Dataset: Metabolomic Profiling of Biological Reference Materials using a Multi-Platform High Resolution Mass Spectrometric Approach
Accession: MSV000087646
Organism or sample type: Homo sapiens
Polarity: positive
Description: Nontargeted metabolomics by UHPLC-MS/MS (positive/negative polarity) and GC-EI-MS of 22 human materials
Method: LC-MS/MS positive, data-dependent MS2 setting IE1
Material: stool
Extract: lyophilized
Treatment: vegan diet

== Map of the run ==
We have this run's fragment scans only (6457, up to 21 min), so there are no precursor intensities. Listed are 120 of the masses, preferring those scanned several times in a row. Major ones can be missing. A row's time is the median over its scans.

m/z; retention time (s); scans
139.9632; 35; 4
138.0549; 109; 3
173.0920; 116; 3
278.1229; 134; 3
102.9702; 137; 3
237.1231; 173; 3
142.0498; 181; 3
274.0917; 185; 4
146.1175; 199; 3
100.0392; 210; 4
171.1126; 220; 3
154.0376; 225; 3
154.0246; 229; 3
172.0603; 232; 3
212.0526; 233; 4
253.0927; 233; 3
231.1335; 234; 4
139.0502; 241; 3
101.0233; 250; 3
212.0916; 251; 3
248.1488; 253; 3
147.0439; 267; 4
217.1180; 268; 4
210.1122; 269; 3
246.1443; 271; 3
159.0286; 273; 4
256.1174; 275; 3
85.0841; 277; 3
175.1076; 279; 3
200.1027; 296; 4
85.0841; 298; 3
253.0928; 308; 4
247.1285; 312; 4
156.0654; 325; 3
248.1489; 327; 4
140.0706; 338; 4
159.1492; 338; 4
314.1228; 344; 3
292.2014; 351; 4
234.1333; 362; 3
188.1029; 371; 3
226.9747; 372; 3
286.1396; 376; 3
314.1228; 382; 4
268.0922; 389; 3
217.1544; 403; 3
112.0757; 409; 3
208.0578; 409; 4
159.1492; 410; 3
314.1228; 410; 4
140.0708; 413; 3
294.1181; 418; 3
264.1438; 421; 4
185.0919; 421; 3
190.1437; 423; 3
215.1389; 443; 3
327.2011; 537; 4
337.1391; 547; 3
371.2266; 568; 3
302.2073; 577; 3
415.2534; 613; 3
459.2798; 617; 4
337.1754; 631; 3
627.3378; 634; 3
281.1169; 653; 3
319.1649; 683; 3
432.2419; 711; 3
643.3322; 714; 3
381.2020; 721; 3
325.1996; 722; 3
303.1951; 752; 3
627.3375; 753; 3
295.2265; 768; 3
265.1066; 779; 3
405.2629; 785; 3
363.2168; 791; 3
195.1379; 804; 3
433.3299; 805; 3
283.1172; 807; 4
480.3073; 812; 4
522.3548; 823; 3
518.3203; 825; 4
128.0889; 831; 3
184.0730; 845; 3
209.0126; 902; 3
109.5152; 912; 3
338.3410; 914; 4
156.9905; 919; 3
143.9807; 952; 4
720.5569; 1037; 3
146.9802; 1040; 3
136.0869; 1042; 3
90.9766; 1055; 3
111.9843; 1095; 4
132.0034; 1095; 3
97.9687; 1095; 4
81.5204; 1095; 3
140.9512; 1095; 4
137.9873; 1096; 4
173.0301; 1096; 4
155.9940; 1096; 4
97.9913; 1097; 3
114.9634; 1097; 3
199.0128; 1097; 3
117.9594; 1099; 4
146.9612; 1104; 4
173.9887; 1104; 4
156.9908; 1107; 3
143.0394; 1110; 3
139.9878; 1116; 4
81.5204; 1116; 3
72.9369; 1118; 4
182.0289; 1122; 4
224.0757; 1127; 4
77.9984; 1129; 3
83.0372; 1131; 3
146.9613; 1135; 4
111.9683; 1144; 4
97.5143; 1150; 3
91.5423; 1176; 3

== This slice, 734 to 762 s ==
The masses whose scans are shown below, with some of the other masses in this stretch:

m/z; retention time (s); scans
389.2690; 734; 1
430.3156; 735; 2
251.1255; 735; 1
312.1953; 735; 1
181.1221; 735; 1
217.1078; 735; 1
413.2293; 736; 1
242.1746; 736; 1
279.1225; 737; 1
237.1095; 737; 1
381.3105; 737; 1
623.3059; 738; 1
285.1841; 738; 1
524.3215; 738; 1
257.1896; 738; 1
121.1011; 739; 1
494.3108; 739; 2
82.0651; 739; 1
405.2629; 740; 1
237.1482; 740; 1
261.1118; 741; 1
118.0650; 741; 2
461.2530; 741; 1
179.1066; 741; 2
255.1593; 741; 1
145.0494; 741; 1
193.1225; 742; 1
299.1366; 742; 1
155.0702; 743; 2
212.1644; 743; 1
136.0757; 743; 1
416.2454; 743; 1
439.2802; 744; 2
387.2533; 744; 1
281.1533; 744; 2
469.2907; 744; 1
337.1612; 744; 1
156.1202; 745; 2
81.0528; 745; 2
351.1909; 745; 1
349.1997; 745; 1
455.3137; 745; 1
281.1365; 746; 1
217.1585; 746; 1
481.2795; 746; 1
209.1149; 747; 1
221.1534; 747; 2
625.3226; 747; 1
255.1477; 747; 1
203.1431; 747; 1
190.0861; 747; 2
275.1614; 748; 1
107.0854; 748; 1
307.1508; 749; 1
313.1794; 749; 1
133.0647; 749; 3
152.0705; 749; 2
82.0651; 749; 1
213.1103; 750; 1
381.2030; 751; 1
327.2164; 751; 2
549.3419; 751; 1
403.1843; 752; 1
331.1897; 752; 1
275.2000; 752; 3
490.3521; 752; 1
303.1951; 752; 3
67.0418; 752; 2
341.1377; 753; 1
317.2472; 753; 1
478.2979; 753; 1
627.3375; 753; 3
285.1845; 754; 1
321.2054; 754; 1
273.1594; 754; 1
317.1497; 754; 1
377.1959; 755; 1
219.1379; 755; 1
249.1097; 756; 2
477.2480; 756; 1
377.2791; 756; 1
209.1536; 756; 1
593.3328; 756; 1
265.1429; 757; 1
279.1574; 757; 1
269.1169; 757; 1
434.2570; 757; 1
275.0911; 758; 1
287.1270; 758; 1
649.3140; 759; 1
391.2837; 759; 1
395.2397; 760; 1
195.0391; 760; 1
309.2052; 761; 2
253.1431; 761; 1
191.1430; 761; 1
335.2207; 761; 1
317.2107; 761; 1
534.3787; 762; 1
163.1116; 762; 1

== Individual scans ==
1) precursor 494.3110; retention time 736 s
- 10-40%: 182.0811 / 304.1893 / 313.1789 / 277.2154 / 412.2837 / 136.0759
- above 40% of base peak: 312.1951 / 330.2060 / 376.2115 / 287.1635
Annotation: Ion formula probably C27H44NO7+.
Fragment ions: 412.2837 C26H38NO3+; 376.2115 C21H30NO5+; 330.2060 C20H28NO3+; 287.1635 C18H23O3+; 277.2154 C18H29O2+; 182.0811 C9H12NO3+; 136.0759 C8H10NO+

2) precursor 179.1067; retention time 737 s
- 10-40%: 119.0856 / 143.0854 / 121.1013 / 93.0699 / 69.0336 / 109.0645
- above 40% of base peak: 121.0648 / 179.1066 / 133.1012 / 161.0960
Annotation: The ion is C11H15O2+.
Fragment ions: 179.1066 precursor; 161.0960 C11H13O+ (H2O lost); 143.0854 C11H11+ (2 H2O lost); 133.1012 C10H13+ (CH2O2 lost); 121.1013 C9H13+ (C2H2O2 lost); 121.0648 C8H9O+ (C3H6O lost); 119.0856 C9H11+ (C2H4O2 lost); 109.0645 C7H9O+ (C4H6O lost); 93.0699 C7H9+ (C4H6O2 lost); 69.0336 C4H5O+

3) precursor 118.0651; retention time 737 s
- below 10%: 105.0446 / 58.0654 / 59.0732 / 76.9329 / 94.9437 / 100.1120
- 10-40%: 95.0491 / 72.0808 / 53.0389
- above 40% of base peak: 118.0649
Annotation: The ion is C8H8N+.

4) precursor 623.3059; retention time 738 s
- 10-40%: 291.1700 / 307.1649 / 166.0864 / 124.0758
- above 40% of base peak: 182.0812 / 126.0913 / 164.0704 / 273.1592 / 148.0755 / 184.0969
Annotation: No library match. Ranked ion formulas (unconfirmed): C33H43N4O8+ 0.10. Fragments with one fitting formula: 166.0864 C9H12NO2+, 126.0913 C7H12NO+, 124.0758 C7H10NO+.

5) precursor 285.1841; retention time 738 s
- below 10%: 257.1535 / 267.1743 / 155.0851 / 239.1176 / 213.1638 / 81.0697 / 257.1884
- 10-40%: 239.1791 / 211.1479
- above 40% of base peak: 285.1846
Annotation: The ion is C19H25O2+.
Fragment ions: 285.1846 precursor; 267.1743 C19H23O+ (H2O lost); 257.1535 C17H21O2+ (C2H4 lost); 239.1791 C18H23+ (CH2O2 lost); 213.1638 C16H21+ (C3H4O2 lost); 211.1479 C16H19+ (C3H6O2 lost); 155.0851 C12H11+; 81.0697 C6H9+

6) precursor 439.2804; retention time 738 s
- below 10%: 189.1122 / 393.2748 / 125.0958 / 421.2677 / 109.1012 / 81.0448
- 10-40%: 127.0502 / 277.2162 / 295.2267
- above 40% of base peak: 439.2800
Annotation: C23H39N2O6+ fits the precursor's mass; [M+H]+ of C23H38N2O6. Structure not assigned.
Fragment ions: 439.2800 precursor; 393.2748 C22H37N2O4+ (CH2O2 lost); 295.2267 C18H31O3+; 277.2162 C18H29O2+; 189.1122 C9H17O4+; 127.0502 C5H7N2O2+; 125.0958 C8H13O+; 109.1012 C8H13+; 81.0448 C4H5N2+

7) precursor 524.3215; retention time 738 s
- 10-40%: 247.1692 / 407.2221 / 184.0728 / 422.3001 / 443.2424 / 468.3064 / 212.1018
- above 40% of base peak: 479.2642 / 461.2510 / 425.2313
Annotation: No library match. No formula scored well. Neutral losses: C2H7N to 479.2642.

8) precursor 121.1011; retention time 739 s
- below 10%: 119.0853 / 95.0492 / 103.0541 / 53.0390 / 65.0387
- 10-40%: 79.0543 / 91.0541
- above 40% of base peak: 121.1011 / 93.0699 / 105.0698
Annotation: The ion is C9H13+.
Fragment ions: 121.1011 precursor; 105.0698 C8H9+ (CH4 lost); 93.0699 C7H9+ (C2H4 lost); 91.0541 C7H7+ (C2H6 lost); 79.0543 C6H7+ (C3H6 lost); 65.0387 C5H5+ (C4H8 lost); 53.0390 C4H5+ (C5H8 lost)

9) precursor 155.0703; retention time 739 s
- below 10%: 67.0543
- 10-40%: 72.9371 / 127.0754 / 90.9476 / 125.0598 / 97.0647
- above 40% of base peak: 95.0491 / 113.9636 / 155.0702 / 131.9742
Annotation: The ion is C8H11O3+.

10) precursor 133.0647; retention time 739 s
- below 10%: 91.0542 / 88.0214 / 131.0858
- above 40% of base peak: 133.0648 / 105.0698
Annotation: The ion is C9H9O+.
Fragment ions: 133.0648 precursor; 105.0698 C8H9+ (CO lost); 91.0542 C7H7+ (C2H2O lost)

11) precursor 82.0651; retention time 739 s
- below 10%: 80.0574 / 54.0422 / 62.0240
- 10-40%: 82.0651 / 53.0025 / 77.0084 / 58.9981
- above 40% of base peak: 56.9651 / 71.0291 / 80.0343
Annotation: The ion is C5H8N+. This ion alone may not settle the call. Much of the strong signal is not assigned to this ion.

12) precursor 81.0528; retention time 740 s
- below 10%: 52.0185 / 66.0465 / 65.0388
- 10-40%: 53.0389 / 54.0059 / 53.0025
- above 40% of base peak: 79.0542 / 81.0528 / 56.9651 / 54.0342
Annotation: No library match. No formula scored well.

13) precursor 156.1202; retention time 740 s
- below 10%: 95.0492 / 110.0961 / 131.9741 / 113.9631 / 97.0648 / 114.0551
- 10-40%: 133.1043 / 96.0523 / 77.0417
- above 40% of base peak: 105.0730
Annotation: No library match. No formula scored well.

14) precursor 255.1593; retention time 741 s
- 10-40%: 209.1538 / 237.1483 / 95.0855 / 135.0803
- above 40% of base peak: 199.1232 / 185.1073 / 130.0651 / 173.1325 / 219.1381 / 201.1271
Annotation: Ion formula probably C14H23O4+.
Fragment ions: 237.1483 C14H21O3+ (H2O lost); 219.1381 C14H19O2+ (2 H2O lost); 209.1538 C13H21O2+ (CH2O2 lost); 201.1271 C14H17O+ (3 H2O lost); 173.1325 C13H17+; 135.0803 C9H11O+; 95.0855 C7H11+

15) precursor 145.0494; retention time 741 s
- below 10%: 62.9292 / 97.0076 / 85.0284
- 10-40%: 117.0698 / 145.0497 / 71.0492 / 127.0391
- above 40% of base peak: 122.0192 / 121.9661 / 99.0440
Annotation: The ion is C6H9O4+.

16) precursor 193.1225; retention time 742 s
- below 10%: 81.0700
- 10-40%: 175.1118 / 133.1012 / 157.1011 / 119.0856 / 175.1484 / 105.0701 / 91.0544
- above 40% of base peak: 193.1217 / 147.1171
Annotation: The ion is C12H17O2+.
Fragment ions: 193.1217 precursor; 175.1118 C12H15O+ (H2O lost); 157.1011 C12H13+ (2 H2O lost); 147.1171 C11H15+ (CH2O2 lost); 133.1012 C10H13+ (C2H4O2 lost); 119.0856 C9H11+ (C3H6O2 lost); 105.0701 C8H9+ (C4H8O2 lost); 91.0544 C7H7+; 81.0700 C6H9+

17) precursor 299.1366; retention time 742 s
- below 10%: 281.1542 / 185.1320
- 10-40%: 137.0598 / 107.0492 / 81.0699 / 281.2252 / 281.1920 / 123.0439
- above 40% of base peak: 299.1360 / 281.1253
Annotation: Ion formula probably C15H20N2NaO3+. A better scan would help confirm this.
Fragment ions: 299.1360 precursor; 281.1253 C15H18N2NaO2+ (H2O lost); 185.1320 C14H17+; 137.0598 C8H9O2+; 123.0439 C7H7O2+; 107.0492 C7H7O+; 81.0699 C6H9+

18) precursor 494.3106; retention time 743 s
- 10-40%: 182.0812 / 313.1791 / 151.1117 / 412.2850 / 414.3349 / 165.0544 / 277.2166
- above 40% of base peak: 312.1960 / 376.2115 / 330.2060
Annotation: Ion formula probably C27H44NO7+.
Fragment ions: 412.2850 C26H38NO3+; 376.2115 C21H30NO5+; 330.2060 C20H28NO3+; 277.2166 C18H29O2+; 182.0812 C9H12NO3+; 165.0544 C9H9O3+; 151.1117 C10H15O+

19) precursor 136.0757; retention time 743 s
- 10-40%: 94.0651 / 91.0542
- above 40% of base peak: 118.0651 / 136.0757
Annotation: The ion is C8H10NO+.
Fragment ions: 136.0757 precursor; 118.0651 C8H8N+ (H2O lost); 94.0651 C6H8N+ (C2H2O lost); 91.0542 C7H7+ (CH3NO lost)

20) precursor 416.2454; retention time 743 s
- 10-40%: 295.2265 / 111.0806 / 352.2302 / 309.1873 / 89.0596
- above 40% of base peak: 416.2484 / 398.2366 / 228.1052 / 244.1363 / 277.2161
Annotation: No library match. Ranked ion formulas (unconfirmed): C21H38NO5S+ 0.87. If right, neutral C21H37NO5S, [M+H]+. If C21H38NO5S+: peaks explained: 398.2366 C21H36NO4S+, 352.2302 C20H34NO2S+, 309.1873 C18H29O2S+, 295.2265 C18H31O3+, 277.2161 C18H29O2+, 244.1363 C12H22NO2S+, 228.1052 C11H18NO2S+, 111.0806 C7H11O+. Neutral losses: CH2O2 + H2O to 352.2302.

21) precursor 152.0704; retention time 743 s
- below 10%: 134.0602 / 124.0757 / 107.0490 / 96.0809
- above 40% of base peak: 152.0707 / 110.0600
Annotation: The ion is C8H10NO2+.
Fragment ions: 152.0707 precursor; 134.0602 C8H8NO+ (H2O lost); 124.0757 C7H10NO+ (CO lost); 110.0600 C6H8NO+ (C2H2O lost); 107.0490 C7H7O+ (CH3NO lost); 96.0809 C6H10N+ (C2O2 lost)

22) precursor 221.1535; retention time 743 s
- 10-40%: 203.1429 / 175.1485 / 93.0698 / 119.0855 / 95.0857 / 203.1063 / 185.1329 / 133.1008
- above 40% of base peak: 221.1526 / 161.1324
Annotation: The ion is C14H21O2+.
Fragment ions: 221.1526 precursor; 203.1429 C14H19O+ (H2O lost); 185.1329 C14H17+ (2 H2O lost); 175.1485 C13H19+ (CH2O2 lost); 161.1324 C12H17+ (C2H4O2 lost); 133.1008 C10H13+ (C4H8O2 lost); 119.0855 C9H11+; 95.0857 C7H11+; 93.0698 C7H9+

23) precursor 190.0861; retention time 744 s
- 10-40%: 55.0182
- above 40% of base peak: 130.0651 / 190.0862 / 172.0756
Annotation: Tentatively Indole-3-propionic acid, O=C(O)CCc1c[nH]c2ccccc12 or a related isomer (C11H11NO2, [M+H]+).
Structure candidates for C11H11NO2 [M+H]+, most likely first: Indole-3-propionic acid, O=C(O)CCc1c[nH]c2ccccc12 (0.48); other (0.52)
Fragment ions: 190.0862 precursor; 172.0756 C11H10NO+ (H2O lost); 130.0651 C9H8N+ (C2H4O2 lost); 55.0182 C3H3O+

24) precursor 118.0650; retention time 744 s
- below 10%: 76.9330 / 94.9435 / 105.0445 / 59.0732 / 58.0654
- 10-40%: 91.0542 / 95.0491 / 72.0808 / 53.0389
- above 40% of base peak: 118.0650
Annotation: The ion is C8H8N+.

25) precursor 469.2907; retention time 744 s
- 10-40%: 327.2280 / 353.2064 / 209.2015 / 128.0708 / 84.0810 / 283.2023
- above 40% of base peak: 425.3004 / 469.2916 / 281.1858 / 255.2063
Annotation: Ion formula probably C24H41N2O7+.
Fragment ions: 469.2916 precursor; 425.3004 C23H41N2O5+ (CO2 lost); 353.2064 C18H29N2O5+; 327.2280 C17H31N2O4+; 283.2023 C15H27N2O3+; 281.1858 C15H25N2O3+; 255.2063 C14H27N2O2+; 209.2015 C13H25N2+; 128.0708 C6H10NO2+; 84.0810 C5H10N+

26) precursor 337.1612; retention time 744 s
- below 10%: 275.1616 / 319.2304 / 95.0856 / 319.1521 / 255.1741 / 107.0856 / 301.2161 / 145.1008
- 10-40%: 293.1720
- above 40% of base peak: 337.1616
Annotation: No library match. No formula scored well. Neutral losses: CO2 to 293.1720. Fragments with one fitting formula: 145.1008 C11H13+, 107.0856 C8H11+, 95.0856 C7H11+.

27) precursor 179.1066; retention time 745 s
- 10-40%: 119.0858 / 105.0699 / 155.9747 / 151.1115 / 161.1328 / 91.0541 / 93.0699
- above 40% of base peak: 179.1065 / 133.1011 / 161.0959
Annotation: Ion C11H15O2+, likely [M+H]+ of C11H14O2; structure open.
Structure candidates, most likely first: Loliolide, CC1(C)CC(O)CC2(C)OC(=O)C=C12 as [M+H-H2O]+ (0.19); 4a,7-dimethyl-6,8a-dihydro-5H-chromen-2-one, CC1=CC2OC(=O)C=CC2(C)CC1 as [M+H]+ (0.04); other (0.77)
Fragment ions: 179.1065 precursor; 161.0959 C11H13O+ (H2O lost); 151.1115 C10H15O+ (CO lost); 133.1011 C10H13+ (CH2O2 lost); 119.0858 C9H11+ (C2H4O2 lost); 105.0699 C8H9+ (C3H6O2 lost); 93.0699 C7H9+ (C4H6O2 lost); 91.0541 C7H7+ (C4H8O2 lost)

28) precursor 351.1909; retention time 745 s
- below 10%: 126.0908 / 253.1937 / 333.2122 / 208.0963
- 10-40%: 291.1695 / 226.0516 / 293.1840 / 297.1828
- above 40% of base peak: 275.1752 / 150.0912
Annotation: Ion formula probably C18H27N2O5+.
Fragment ions: 291.1695 C16H23N2O3+ (C2H4O2 lost); 275.1752 C16H23N2O2+ (C2H4O3 lost); 208.0963 C11H14NO3+; 150.0912 C9H12NO+; 126.0908 C7H12NO+

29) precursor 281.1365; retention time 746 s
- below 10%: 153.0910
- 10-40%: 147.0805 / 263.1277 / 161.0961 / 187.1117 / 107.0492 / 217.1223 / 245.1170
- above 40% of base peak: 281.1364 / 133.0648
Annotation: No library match. No formula scored well. Fragments with one fitting formula: 107.0492 C7H7O+.

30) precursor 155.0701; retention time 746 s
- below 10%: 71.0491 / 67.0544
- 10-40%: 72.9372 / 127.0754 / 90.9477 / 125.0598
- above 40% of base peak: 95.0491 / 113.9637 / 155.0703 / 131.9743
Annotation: The ion is C8H11O3+.

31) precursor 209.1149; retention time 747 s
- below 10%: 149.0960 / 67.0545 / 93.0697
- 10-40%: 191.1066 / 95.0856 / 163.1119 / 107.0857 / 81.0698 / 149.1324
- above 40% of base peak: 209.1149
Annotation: Ion formula probably C10H18NaO3+. The call may need more than this one scan.
Fragment ions: 209.1149 precursor; 149.0960 C10H13O+; 107.0857 C8H11+; 95.0856 C7H11+; 93.0697 C7H9+; 81.0698 C6H9+; 67.0545 C5H7+

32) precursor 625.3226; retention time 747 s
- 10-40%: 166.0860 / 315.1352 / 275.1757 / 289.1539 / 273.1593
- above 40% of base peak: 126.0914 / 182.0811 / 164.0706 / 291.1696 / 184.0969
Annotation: Ion formula probably C33H45N4O8+.
Fragment ions: 291.1696 C16H23N2O3+; 289.1539 C16H21N2O3+; 275.1757 C16H23N2O2+; 273.1593 C16H21N2O2+; 184.0969 C9H14NO3+; 182.0811 C9H12NO3+; 166.0860 C9H12NO2+; 164.0706 C9H10NO2+; 126.0914 C7H12NO+

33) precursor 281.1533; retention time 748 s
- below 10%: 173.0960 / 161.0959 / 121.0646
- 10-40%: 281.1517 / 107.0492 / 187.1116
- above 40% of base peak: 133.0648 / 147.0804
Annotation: The ion is C19H21O2+.
Fragment ions: 281.1517 precursor; 187.1116 C13H15O+ (C6H6O lost); 173.0960 C12H13O+; 161.0959 C11H13O+; 147.0804 C10H11O+; 133.0648 C9H9O+; 121.0646 C8H9O+; 107.0492 C7H7O+

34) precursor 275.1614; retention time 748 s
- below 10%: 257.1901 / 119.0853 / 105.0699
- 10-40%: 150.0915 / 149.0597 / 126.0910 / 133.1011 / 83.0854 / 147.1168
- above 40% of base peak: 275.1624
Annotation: The ion is C15H24NaO3+. This ion alone may not settle the call.
Fragment ions: 275.1624 precursor; 149.0597 C9H9O2+; 147.1168 C11H15+; 133.1011 C10H13+; 119.0853 C9H11+; 105.0699 C8H9+; 83.0854 C6H11+

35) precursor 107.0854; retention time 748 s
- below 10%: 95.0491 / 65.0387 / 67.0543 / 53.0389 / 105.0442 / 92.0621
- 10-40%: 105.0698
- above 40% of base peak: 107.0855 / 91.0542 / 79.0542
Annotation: The ion is C8H11+.
Fragment ions: 107.0855 precursor; 91.0542 C7H7+ (CH4 lost); 79.0542 C6H7+ (C2H4 lost); 67.0543 C5H7+ (C3H4 lost); 65.0387 C5H5+ (C3H6 lost); 53.0389 C4H5+ (C4H6 lost)

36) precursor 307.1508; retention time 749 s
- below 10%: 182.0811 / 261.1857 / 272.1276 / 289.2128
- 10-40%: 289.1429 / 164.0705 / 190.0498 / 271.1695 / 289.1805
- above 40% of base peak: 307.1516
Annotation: Ion formula probably C15H24NaO5+. This ion alone may not settle the call.

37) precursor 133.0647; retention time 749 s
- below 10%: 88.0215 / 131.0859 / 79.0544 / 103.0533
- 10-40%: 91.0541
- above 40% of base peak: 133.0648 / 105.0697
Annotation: The ion is C9H9O+.
Fragment ions: 133.0648 precursor; 105.0697 C8H9+ (CO lost); 91.0541 C7H7+ (C2H2O lost); 79.0544 C6H7+ (C3H2O lost)

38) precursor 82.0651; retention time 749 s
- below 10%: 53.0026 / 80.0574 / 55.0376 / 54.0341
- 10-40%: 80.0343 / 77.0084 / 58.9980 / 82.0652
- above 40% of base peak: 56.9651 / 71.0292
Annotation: The ion is C5H8N+. This ion alone may not settle the call. Much of the strong signal is not assigned to this ion.

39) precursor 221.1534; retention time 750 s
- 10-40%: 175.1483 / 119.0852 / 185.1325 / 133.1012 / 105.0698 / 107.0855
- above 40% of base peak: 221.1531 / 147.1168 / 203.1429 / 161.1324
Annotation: The ion is C14H21O2+.
Fragment ions: 221.1531 precursor; 203.1429 C14H19O+ (H2O lost); 185.1325 C14H17+ (2 H2O lost); 175.1483 C13H19+ (CH2O2 lost); 161.1324 C12H17+ (C2H4O2 lost); 147.1168 C11H15+ (C3H6O2 lost); 133.1012 C10H13+ (C4H8O2 lost); 119.0852 C9H11+; 107.0855 C8H11+; 105.0698 C8H9+

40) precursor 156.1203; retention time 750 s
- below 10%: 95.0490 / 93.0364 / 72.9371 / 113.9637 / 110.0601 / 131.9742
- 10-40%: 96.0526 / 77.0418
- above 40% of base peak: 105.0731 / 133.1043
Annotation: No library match. No formula scored well.

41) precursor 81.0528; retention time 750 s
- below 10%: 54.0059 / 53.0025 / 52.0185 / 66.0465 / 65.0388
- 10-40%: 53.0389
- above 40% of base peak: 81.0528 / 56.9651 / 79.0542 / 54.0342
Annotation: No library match. No formula scored well.

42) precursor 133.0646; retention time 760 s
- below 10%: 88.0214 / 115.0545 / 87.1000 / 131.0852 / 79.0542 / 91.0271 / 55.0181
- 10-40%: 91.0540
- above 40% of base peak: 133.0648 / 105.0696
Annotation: The ion is C9H9O+.
Fragment ions: 133.0648 precursor; 115.0545 C9H7+ (H2O lost); 105.0696 C8H9+ (CO lost); 91.0540 C7H7+ (C2H2O lost)

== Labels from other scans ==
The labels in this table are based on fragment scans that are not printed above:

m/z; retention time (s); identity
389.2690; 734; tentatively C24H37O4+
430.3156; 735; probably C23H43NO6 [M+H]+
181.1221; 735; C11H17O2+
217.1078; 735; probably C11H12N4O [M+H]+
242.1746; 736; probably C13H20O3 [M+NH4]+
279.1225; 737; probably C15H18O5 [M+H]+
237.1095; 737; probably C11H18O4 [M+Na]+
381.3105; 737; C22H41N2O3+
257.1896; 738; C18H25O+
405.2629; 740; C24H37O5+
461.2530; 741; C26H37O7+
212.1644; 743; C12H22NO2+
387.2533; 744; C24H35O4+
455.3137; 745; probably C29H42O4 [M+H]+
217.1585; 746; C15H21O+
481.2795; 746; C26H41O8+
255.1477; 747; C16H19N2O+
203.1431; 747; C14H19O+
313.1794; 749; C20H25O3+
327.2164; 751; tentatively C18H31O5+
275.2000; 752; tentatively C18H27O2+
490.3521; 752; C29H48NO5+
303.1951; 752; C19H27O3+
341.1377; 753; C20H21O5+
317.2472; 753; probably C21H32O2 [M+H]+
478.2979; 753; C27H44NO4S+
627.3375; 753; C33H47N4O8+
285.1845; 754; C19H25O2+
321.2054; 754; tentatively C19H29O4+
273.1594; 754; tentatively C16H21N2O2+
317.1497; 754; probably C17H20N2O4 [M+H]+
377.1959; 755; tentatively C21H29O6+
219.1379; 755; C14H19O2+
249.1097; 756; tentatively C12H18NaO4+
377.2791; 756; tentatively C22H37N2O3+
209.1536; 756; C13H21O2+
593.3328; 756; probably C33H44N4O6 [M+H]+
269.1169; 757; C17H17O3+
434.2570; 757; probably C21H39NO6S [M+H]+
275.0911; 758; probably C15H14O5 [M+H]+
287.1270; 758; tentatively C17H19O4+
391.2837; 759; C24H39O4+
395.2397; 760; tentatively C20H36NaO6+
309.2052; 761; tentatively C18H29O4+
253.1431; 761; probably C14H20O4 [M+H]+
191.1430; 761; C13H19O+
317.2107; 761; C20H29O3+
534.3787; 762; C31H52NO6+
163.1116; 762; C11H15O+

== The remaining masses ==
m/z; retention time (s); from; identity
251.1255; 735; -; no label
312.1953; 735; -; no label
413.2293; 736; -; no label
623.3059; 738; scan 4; no label
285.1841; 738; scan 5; C19H25O2+
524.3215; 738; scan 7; no label
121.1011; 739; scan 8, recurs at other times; C9H13+ (perhaps background, or a peak's tail)
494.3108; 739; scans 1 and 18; tentatively C27H44NO7+
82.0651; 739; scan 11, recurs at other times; probably C5H8N+ (the spectrum may be mixed) (perhaps background, or a peak's tail)
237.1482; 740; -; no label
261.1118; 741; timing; probably [M+H-H2O]+ of the molecule that gives 279.1225 (C15H18O5)
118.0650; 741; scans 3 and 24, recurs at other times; probably C8H8N+ (perhaps background, or a peak's tail)
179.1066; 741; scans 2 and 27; probably C11H14O2 [M+H]+
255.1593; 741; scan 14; tentatively C14H23O4+
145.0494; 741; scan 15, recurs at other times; probably C6H9O4+ (perhaps background, or a peak's tail)
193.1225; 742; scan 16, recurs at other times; C12H17O2+ (perhaps background, or a peak's tail)
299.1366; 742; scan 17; tentatively C15H20N2NaO3+
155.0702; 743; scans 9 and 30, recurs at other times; probably C8H11O3+ (perhaps background, or a peak's tail)
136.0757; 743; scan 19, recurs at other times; C8H10NO+ (perhaps background, or a peak's tail)
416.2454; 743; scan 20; no label
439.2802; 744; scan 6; probably C23H38N2O6 [M+H]+
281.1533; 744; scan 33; C19H21O2+
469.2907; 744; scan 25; tentatively C24H41N2O7+
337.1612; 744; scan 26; no label
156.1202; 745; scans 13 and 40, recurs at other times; no label (perhaps background, or a peak's tail)
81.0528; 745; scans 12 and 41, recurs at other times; no label (perhaps background, or a peak's tail)
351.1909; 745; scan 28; tentatively C18H27N2O5+
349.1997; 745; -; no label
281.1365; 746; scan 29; no label
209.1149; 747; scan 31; tentatively C10H18NaO3+
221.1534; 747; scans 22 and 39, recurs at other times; C14H21O2+ (perhaps background, or a peak's tail)
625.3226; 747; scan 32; tentatively C33H45N4O8+
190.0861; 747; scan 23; tentatively Indole-3-propionic acid or an isomer, C11H11NO2 [M+H]+
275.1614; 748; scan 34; probably C15H24NaO3+
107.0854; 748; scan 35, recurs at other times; C8H11+ (perhaps background, or a peak's tail)
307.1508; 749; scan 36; tentatively C15H24NaO5+
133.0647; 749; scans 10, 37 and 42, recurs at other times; C9H9O+ (perhaps background, or a peak's tail)
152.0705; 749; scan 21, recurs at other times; C8H10NO2+ (perhaps background, or a peak's tail)
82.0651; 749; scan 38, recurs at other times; probably C5H8N+ (the spectrum may be mixed) (perhaps background, or a peak's tail)
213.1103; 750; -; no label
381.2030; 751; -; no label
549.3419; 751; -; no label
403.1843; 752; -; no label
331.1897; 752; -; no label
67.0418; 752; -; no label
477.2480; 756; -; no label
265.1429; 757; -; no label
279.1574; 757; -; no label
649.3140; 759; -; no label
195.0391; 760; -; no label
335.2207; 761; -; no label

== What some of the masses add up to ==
- At 737 s, 2 masses probably come from one molecule, C15H18O5: 279.1225 [M+H]+ and 261.1118 [M+H-H2O]+.